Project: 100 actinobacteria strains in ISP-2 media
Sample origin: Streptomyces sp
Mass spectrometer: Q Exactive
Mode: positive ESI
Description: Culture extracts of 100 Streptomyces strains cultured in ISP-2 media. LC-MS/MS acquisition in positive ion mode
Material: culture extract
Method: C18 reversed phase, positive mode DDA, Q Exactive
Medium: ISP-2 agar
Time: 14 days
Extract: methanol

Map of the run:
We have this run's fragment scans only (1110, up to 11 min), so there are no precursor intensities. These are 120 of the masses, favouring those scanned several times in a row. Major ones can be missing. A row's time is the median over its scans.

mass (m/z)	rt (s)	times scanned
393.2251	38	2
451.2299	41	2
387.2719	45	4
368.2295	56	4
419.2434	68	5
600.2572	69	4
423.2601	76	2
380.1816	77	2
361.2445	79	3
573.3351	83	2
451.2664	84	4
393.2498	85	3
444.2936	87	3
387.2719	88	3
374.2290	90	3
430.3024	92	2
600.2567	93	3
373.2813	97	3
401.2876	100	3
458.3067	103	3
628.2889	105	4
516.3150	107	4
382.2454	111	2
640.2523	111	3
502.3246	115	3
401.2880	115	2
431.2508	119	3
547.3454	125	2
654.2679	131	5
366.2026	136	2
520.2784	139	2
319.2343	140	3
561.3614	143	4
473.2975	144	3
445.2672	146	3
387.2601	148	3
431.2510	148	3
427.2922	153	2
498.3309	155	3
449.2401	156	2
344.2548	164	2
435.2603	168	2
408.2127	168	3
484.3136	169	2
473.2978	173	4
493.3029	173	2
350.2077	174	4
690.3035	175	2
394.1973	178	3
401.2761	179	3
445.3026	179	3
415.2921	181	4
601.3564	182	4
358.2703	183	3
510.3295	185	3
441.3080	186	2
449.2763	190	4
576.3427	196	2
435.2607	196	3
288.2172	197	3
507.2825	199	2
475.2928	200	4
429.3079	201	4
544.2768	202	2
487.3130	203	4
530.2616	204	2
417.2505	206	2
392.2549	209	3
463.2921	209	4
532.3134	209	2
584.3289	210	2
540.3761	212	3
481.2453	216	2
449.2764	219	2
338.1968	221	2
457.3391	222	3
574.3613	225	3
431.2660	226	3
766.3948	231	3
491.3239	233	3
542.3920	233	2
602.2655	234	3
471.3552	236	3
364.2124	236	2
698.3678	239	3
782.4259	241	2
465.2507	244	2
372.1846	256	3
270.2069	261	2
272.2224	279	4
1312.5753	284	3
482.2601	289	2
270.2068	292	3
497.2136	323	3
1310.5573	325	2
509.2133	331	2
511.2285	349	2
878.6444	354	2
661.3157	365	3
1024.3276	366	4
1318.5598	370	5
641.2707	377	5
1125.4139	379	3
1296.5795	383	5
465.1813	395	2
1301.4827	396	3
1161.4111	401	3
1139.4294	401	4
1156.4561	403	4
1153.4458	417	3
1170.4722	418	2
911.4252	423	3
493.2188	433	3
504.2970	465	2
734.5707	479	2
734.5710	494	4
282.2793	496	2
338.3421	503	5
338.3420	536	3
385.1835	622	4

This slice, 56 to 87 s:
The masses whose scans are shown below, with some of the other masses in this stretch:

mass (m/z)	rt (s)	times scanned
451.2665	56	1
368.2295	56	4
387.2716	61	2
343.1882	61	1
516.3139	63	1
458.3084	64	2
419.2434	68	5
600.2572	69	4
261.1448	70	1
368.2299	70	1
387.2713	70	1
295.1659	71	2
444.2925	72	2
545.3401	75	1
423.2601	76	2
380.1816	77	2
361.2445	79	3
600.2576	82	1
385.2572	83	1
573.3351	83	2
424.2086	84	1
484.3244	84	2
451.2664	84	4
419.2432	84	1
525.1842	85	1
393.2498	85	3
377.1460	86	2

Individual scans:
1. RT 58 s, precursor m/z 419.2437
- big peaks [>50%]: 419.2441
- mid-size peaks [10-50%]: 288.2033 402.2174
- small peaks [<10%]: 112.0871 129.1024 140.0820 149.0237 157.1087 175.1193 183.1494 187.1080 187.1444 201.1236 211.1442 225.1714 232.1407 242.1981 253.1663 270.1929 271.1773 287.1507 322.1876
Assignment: [M+H]+ of C17H34N6O4S; a weak lead is Arg-Ile-Met, CCC(C)C(NC(=O)C(N)CCCN=C(N)N)C(=O)NC(CCSC)C(=O)O or something close to it. Confidence 0.50.
Annotated peaks:
419.2441 C17H35N6O4S+ (precursor)
402.2174 C17H32N5O4S+
322.1876 C15H24N5O3+
288.2033 C12H26N5O3+
287.1507 C7H23N6O4S+
271.1773 C12H23N4O3+
270.1929 C12H24N5O2+
253.1663 C12H21N4O2+
242.1981 C11H24N5O+
232.1407 C8H18N5O3+
225.1714 C11H21N4O+
211.1442 C11H19N2O2+
201.1236 C9H17N2O3+
187.1444 C9H19N2O2+
187.1080 C8H15N2O3+
183.1494 C10H19N2O+
175.1193 C6H15N4O2+
157.1087 C6H13N4O+
140.0820 C6H10N3O+
129.1024 C6H13N2O+
112.0871 C5H10N3+

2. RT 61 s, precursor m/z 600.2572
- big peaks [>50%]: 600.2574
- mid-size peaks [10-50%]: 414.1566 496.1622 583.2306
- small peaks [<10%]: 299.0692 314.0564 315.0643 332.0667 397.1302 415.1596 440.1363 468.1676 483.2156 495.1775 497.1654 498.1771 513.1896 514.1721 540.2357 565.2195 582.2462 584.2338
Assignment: Precursor loses NH3 to 583.2306, H2O to 582.2462.

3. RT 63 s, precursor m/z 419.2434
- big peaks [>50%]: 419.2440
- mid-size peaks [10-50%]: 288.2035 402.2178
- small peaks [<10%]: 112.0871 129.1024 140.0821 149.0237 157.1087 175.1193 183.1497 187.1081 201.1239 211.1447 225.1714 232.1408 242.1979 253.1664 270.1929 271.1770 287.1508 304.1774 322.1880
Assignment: [M+H]+ of C17H34N6O4S; a weak lead is Arg-Ile-Met, CCC(C)C(NC(=O)C(N)CCCN=C(N)N)C(=O)NC(CCSC)C(=O)O or something close to it. Confidence 0.50. Class: Polypeptides.
Annotated peaks:
419.2440 C17H35N6O4S+ (precursor)
402.2178 C17H32N5O4S+
322.1880 C15H24N5O3+
304.1774 C15H22N5O2+
288.2035 C12H26N5O3+
287.1508 C7H23N6O4S+
271.1770 C12H23N4O3+
270.1929 C12H24N5O2+
253.1664 C12H21N4O2+
242.1979 C11H24N5O+
232.1408 C8H18N5O3+
225.1714 C11H21N4O+
211.1447 C11H19N2O2+
201.1239 C9H17N2O3+
187.1081 C8H15N2O3+
183.1497 C10H19N2O+
175.1193 C6H15N4O2+
157.1087 C6H13N4O+
140.0821 C6H10N3O+
129.1024 C6H13N2O+
112.0871 C5H10N3+

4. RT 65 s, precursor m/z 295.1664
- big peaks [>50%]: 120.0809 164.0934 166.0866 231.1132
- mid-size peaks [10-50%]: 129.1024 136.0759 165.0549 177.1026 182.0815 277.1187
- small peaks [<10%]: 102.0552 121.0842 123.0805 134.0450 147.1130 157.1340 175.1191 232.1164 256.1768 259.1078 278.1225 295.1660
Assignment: Likely formula C15H22N2O4 ([M+H]+, ion C15H23N2O4+). Confidence 0.92. Class: Carboxylic acids and derivatives.
Annotated peaks:
295.1660 C15H23N2O4+ (precursor)
231.1132 C13H15N2O2+
182.0815 C9H12NO3+
177.1026 C10H13N2O+
166.0866 C9H12NO2+
165.0549 C9H9O3+
157.1340 C8H17N2O+
147.1130 C6H15N2O2+
136.0759 C8H10NO+
134.0450 C4H8NO4+
129.1024 C6H13N2O+
123.0805 C8H11O+
120.0809 C8H10N+
102.0552 C4H8NO2+

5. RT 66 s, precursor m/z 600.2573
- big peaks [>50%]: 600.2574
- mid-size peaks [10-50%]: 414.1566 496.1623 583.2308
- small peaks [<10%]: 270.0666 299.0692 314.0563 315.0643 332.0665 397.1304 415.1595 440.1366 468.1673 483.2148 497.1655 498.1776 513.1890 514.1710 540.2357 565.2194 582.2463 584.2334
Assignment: Precursor loses NH3 to 583.2308, H2O to 582.2463.

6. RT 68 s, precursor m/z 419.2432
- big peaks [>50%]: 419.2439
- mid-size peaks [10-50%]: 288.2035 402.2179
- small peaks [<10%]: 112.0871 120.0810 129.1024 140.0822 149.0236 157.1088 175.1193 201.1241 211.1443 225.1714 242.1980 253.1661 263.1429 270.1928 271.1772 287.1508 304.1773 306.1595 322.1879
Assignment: [M+H]+ of C17H34N6O4S; a weak lead is Arg-Ile-Met, CCC(C)C(NC(=O)C(N)CCCN=C(N)N)C(=O)NC(CCSC)C(=O)O or something close to it. Confidence 0.50.
Annotated peaks:
419.2439 C17H35N6O4S+ (precursor)
402.2179 C17H32N5O4S+
322.1879 C15H24N5O3+
306.1595 C11H24N5O3S+
304.1773 C15H22N5O2+
288.2035 C12H26N5O3+
287.1508 C7H23N6O4S+
271.1772 C12H23N4O3+
270.1928 C12H24N5O2+
263.1429 C11H23N2O3S+
253.1661 C12H21N4O2+
242.1980 C11H24N5O+
225.1714 C11H21N4O+
211.1443 C11H19N2O2+
201.1241 C9H17N2O3+
175.1193 C6H15N4O2+
157.1088 C6H13N4O+
140.0822 C6H10N3O+
129.1024 C6H13N2O+
120.0810 C8H10N+
112.0871 C5H10N3+

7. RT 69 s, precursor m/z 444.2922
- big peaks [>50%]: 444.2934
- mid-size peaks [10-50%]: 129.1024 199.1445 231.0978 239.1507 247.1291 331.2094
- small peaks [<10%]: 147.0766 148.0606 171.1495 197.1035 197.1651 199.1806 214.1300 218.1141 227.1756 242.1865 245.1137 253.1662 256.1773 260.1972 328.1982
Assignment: By mass alone: 171.1495 C9H19N2O+, 148.0606 C5H10NO4+, 147.0766 C5H11N2O3+, 129.1024 C6H13N2O+.

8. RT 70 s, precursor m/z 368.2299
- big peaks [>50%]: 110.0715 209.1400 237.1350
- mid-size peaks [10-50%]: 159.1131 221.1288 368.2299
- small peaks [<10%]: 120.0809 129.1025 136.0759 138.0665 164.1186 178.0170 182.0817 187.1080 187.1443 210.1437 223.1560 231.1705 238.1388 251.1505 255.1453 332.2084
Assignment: Likely formula C17H29N5O4 ([M+H]+, ion C17H30N5O4+). Confidence 0.94.
Annotated peaks:
368.2299 C17H30N5O4+ (precursor)
332.2084 C17H26N5O2+
255.1453 C11H19N4O3+
237.1350 C11H17N4O2+
231.1705 C11H23N2O3+
221.1288 C12H17N2O2+
209.1400 C10H17N4O+
187.1080 C8H15N2O3+
182.0817 C9H12NO3+
164.1186 C9H14N3+
159.1131 C7H15N2O2+
138.0665 C6H8N3O+
136.0759 C8H10NO+
129.1025 C6H13N2O+
120.0809 C8H10N+
110.0715 C5H8N3+
Ranked candidates for C17H29N5O4 [M+H]+:
0.17 CCC(C)C(NC(=O)C(NC(=O)C(N)Cc1cnc[nH]1)C(C)C)C(=O)O
0.06 CC(C)CC(NC(=O)C(NC(=O)C(N)Cc1cnc[nH]1)C(C)C)C(=O)O
0.77 not listed

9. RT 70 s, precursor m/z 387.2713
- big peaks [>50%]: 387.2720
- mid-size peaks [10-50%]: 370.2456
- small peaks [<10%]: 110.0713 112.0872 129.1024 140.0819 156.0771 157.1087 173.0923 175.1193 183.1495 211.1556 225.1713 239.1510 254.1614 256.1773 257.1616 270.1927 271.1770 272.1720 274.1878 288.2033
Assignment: Likely formula C17H34N6O4 ([M+H]+, ion C17H35N6O4+). Confidence 0.98.
Annotated peaks:
387.2720 C17H35N6O4+ (precursor)
370.2456 C17H32N5O4+
288.2033 C12H26N5O3+
274.1878 C11H24N5O3+
272.1720 C11H22N5O3+
271.1770 C12H23N4O3+
270.1927 C12H24N5O2+
257.1616 C11H21N4O3+
256.1773 C11H22N5O2+
254.1614 C11H20N5O2+
239.1510 C11H19N4O2+
225.1713 C11H21N4O+
211.1556 C10H19N4O+
183.1495 C10H19N2O+
175.1193 C6H15N4O2+
173.0923 C7H13N2O3+
157.1087 C6H13N4O+
156.0771 C6H10N3O2+
140.0819 C6H10N3O+
129.1024 C6H13N2O+
112.0872 C5H10N3+
110.0713 C5H8N3+
Ranked candidates for C17H34N6O4 [M+H]+:
0.08 Arg-Val-Ile, CCC(C)C(NC(=O)C(NC(=O)C(N)CCCN=C(N)N)C(C)C)C(=O)O
0.03 Val-Arg-Ile, CCC(C)C(NC(=O)C(CCCN=C(N)N)NC(=O)C(N)C(C)C)C(=O)O
0.89 not listed

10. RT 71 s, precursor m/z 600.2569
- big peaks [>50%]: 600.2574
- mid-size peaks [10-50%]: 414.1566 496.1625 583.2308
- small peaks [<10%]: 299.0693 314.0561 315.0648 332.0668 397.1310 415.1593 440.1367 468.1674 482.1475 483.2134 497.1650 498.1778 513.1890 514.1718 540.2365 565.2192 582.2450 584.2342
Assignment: Precursor loses NH3 to 583.2308, H2O to 582.2450.

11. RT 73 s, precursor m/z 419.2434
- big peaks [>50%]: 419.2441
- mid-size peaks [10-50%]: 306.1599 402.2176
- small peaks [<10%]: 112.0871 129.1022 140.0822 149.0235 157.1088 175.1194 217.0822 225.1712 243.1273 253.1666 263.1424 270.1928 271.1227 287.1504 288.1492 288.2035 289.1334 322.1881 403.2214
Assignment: Likely formula C17H34N6O4S ([M+H]+, ion C17H35N6O4S+). Confidence 0.93. Class: Polypeptides.
Annotated peaks:
419.2441 C17H35N6O4S+ (precursor)
402.2176 C17H32N5O4S+
322.1881 C15H24N5O3+
306.1599 C11H24N5O3S+
289.1334 C11H21N4O3S+
288.2035 C12H26N5O3+
288.1492 C11H22N5O2S+
287.1504 C7H23N6O4S+
271.1227 C11H19N4O2S+
270.1928 C12H24N5O2+
263.1424 C11H23N2O3S+
253.1666 C12H21N4O2+
243.1273 C10H19N4OS+
225.1712 C11H21N4O+
175.1194 C6H15N4O2+
157.1088 C6H13N4O+
140.0822 C6H10N3O+
129.1022 C6H13N2O+
112.0871 C5H10N3+

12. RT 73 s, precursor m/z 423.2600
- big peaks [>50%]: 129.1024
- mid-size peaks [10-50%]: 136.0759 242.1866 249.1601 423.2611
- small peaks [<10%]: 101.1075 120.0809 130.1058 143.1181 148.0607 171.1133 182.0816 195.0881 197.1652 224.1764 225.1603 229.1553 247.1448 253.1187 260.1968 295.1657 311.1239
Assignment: [M+H]+ of C21H34N4O5; a weak lead is Lys-Tyr-Leu, CC(C)CC(NC(=O)C(Cc1ccc(O)cc1)NC(=O)C(N)CCCCN)C(=O)O or something close to it. Confidence 0.51.
Annotated peaks:
423.2611 C21H35N4O5+ (precursor)
295.1657 C15H23N2O4+
253.1187 C12H17N2O4+
249.1601 C14H21N2O2+
242.1866 C12H24N3O2+
225.1603 C12H21N2O2+
197.1652 C11H21N2O+
182.0816 C9H12NO3+
171.1133 C8H15N2O2+
136.0759 C8H10NO+
129.1024 C6H13N2O+

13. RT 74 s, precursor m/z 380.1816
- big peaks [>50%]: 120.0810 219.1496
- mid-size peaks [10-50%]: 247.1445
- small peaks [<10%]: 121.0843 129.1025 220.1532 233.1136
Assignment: Likely formula C18H25N3O6 ([M+H]+, ion C18H26N3O6+). Confidence 0.99. Class: Polypeptides.
Annotated peaks:
247.1445 C14H19N2O2+
233.1136 C9H17N2O5+
219.1496 C13H19N2O+
120.0810 C8H10N+
Ranked candidates for C18H25N3O6 [M+H]+:
0.19 Phe-Val-Asp, CC(C)C(NC(=O)C(N)Cc1ccccc1)C(=O)NC(CC(=O)O)C(=O)O
0.03 Val-Phe-Asp, CC(C)C(N)C(=O)NC(Cc1ccccc1)C(=O)NC(CC(=O)O)C(=O)O
0.78 not listed

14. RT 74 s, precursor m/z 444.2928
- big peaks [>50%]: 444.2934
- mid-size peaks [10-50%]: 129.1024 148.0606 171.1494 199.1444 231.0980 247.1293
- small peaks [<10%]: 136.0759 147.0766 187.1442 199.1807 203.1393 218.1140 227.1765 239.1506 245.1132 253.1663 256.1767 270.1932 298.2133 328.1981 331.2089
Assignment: Likely formula C19H37N7O5 ([M+H]+, ion C19H38N7O5+). A better scan would help confirm this. Confidence 0.89.
Annotated peaks:
444.2934 C19H38N7O5+ (precursor)
331.2089 C13H27N6O4+
328.1981 C14H26N5O4+
298.2133 C15H28N3O3+
270.1932 C12H24N5O2+
256.1767 C11H22N5O2+
253.1663 C12H21N4O2+
247.1293 C10H19N2O5+
245.1132 C10H17N2O5+
239.1506 C11H19N4O2+
231.0980 C9H15N2O5+
227.1765 C12H23N2O2+
218.1140 C8H16N3O4+
203.1393 C9H19N2O3+
199.1807 C11H23N2O+
199.1444 C10H19N2O2+
187.1442 C9H19N2O2+
171.1494 C9H19N2O+
148.0606 C5H10NO4+
147.0766 C5H11N2O3+
136.0759 C8H10NO+
129.1024 C6H13N2O+

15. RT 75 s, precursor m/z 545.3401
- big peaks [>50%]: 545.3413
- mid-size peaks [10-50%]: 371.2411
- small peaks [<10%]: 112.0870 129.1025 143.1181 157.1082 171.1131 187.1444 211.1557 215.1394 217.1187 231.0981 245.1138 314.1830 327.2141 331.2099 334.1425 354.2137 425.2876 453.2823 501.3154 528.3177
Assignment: By mass alone: 171.1131 C8H15N2O2+, 157.1082 C6H13N4O+, 143.1181 C7H15N2O+, 129.1025 C6H13N2O+, 112.0870 C5H10N3+.

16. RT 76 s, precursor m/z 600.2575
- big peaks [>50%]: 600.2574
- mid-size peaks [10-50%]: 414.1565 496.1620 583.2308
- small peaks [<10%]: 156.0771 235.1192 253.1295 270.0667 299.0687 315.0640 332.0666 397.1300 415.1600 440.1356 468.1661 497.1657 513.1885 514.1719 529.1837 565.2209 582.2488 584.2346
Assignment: Precursor loses NH3 to 583.2308.

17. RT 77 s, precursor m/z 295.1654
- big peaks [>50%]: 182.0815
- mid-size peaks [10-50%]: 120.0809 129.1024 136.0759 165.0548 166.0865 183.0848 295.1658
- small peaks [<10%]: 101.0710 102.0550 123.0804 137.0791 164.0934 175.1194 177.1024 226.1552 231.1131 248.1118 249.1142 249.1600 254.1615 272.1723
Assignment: Likely formula C15H22N2O4 ([M+H]+, ion C15H23N2O4+). Confidence 0.94. Class: Carboxylic acids and derivatives.
Annotated peaks:
295.1658 C15H23N2O4+ (precursor)
249.1600 C14H21N2O2+
231.1131 C13H15N2O2+
182.0815 C9H12NO3+
177.1024 C10H13N2O+
166.0865 C9H12NO2+
165.0548 C9H9O3+
136.0759 C8H10NO+
129.1024 C6H13N2O+
123.0804 C8H11O+
120.0809 C8H10N+
102.0550 C4H8NO2+

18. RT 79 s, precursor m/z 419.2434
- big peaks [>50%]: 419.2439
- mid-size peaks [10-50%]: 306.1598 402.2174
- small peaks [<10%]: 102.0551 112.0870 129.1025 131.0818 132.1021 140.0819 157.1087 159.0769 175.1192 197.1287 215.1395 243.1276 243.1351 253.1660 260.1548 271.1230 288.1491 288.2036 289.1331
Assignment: Likely formula C17H34N6O4S ([M+H]+, ion C17H35N6O4S+). Confidence 0.82.
Annotated peaks:
419.2439 C17H35N6O4S+ (precursor)
402.2174 C17H32N5O4S+
306.1598 C11H24N5O3S+
289.1331 C11H21N4O3S+
288.2036 C12H26N5O3+
288.1491 C11H22N5O2S+
271.1230 C11H19N4O2S+
260.1548 C10H22N5OS+
253.1660 C12H21N4O2+
243.1351 C11H19N2O4+
243.1276 C10H19N4OS+
215.1395 C10H19N2O3+
197.1287 C10H17N2O2+
175.1192 C6H15N4O2+
159.0769 C6H11N2O3+
157.1087 C6H13N4O+
140.0819 C6H10N3O+
132.1021 C6H14NO2+
131.0818 C5H11N2O2+
129.1025 C6H13N2O+
112.0870 C5H10N3+
102.0551 C4H8NO2+

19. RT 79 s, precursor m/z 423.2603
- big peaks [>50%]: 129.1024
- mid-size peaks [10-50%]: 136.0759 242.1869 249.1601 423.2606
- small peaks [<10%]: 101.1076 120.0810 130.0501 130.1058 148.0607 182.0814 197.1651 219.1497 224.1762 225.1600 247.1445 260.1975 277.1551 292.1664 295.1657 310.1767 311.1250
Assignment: [M+H]+ of C21H34N4O5; a weak lead is Lys-Tyr-Leu, CC(C)CC(NC(=O)C(Cc1ccc(O)cc1)NC(=O)C(N)CCCCN)C(=O)O or something close to it. Confidence 0.51. Class: Polypeptides.
Annotated peaks:
423.2606 C21H35N4O5+ (precursor)
295.1657 C15H23N2O4+
249.1601 C14H21N2O2+
247.1445 C14H19N2O2+
242.1869 C12H24N3O2+
197.1651 C11H21N2O+
148.0607 C5H10NO4+
136.0759 C8H10NO+
129.1024 C6H13N2O+
120.0810 C8H10N+

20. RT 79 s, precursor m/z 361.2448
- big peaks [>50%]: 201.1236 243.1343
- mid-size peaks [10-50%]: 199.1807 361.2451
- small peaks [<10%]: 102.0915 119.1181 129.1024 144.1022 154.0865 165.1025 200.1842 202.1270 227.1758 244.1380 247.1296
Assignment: [M+H]+ of C16H32N4O5, probably CC(=O)N(O)CCCCCNC(=O)CCC(=O)N(O)CCCCCN. Confidence 0.75.
Annotated peaks:
361.2451 C16H33N4O5+ (precursor)
243.1343 C11H19N2O4+ (*C(=O)CCC(=O)NCCCCCN(O)C(C)=O)
201.1236 C9H17N2O3+
199.1807 C11H23N2O+
165.1025 C9H13N2O+
144.1022 C7H14NO2+ (*CCCCCN(O)C(C)=O)
129.1024 C6H13N2O+
102.0915 C5H12NO+
Ranked candidates for C16H32N4O5 [M+H]+:
0.75 CC(=O)N(O)CCCCCNC(=O)CCC(=O)N(O)CCCCCN
0.25 not listed

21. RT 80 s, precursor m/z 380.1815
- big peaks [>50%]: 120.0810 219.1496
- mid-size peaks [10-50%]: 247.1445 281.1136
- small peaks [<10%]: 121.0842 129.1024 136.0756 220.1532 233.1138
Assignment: Likely formula C18H25N3O6 ([M+H]+, ion C18H26N3O6+). Confidence 0.99.
Annotated peaks:
281.1136 C13H17N2O5+
247.1445 C14H19N2O2+
233.1138 C9H17N2O5+
219.1496 C13H19N2O+
120.0810 C8H10N+
Ranked candidates for C18H25N3O6 [M+H]+:
0.19 Phe-Val-Asp, CC(C)C(NC(=O)C(N)Cc1ccccc1)C(=O)NC(CC(=O)O)C(=O)O
0.03 Val-Phe-Asp, CC(C)C(N)C(=O)NC(Cc1ccccc1)C(=O)NC(CC(=O)O)C(=O)O
0.78 not listed

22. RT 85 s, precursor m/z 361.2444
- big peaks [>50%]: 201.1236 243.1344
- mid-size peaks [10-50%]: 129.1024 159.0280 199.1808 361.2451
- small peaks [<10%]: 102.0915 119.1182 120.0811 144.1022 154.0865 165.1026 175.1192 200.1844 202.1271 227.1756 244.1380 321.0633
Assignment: [M+H]+ of C16H32N4O5, probably CC(=O)N(O)CCCCCNC(=O)CCC(=O)N(O)CCCCCN. Confidence 0.74. Class: Fatty Acyls.
Annotated peaks:
361.2451 C16H33N4O5+ (precursor)
243.1344 C11H19N2O4+ (*C(=O)CCC(=O)NCCCCCN(O)C(C)=O)
201.1236 C9H17N2O3+
199.1808 C11H23N2O+
165.1026 C9H13N2O+
144.1022 C7H14NO2+ (*CCCCCN(O)C(C)=O)
129.1024 C6H13N2O+
102.0915 C5H12NO+
Ranked candidates for C16H32N4O5 [M+H]+:
0.74 CC(=O)N(O)CCCCCNC(=O)CCC(=O)N(O)CCCCCN
0.26 not listed

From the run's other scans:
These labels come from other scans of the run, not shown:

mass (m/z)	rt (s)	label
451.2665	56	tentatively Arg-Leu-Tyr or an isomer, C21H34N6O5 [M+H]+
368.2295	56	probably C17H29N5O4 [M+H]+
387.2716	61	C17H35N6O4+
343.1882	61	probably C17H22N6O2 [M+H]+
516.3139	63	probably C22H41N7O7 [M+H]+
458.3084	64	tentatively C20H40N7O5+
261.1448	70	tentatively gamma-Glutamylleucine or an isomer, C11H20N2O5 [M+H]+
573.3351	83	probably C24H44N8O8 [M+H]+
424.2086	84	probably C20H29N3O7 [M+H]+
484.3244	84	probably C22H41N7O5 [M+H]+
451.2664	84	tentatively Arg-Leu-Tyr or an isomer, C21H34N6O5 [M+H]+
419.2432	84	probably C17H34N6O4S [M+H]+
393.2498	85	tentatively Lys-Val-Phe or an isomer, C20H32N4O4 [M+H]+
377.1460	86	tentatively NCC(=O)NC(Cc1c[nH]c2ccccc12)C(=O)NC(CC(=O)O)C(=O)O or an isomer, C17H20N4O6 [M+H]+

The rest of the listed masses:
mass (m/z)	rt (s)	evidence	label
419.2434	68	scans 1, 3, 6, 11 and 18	tentatively Arg-Ile-Met or an isomer, C17H34N6O4S [M+H]+
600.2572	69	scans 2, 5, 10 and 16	unknown
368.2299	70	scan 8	probably C17H29N5O4 [M+H]+
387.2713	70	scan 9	probably C17H34N6O4 [M+H]+
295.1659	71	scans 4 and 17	probably C15H22N2O4 [M+H]+
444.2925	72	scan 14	probably C19H37N7O5 [M+H]+
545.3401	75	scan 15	unknown
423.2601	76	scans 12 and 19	tentatively Lys-Tyr-Leu or an isomer, C21H34N4O5 [M+H]+
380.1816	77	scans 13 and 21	probably C18H25N3O6 [M+H]+
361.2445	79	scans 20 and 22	likely CC(=O)N(O)CCCCCNC(=O)CCC(=O)N(O)CCCCCN, C16H32N4O5 [M+H]+
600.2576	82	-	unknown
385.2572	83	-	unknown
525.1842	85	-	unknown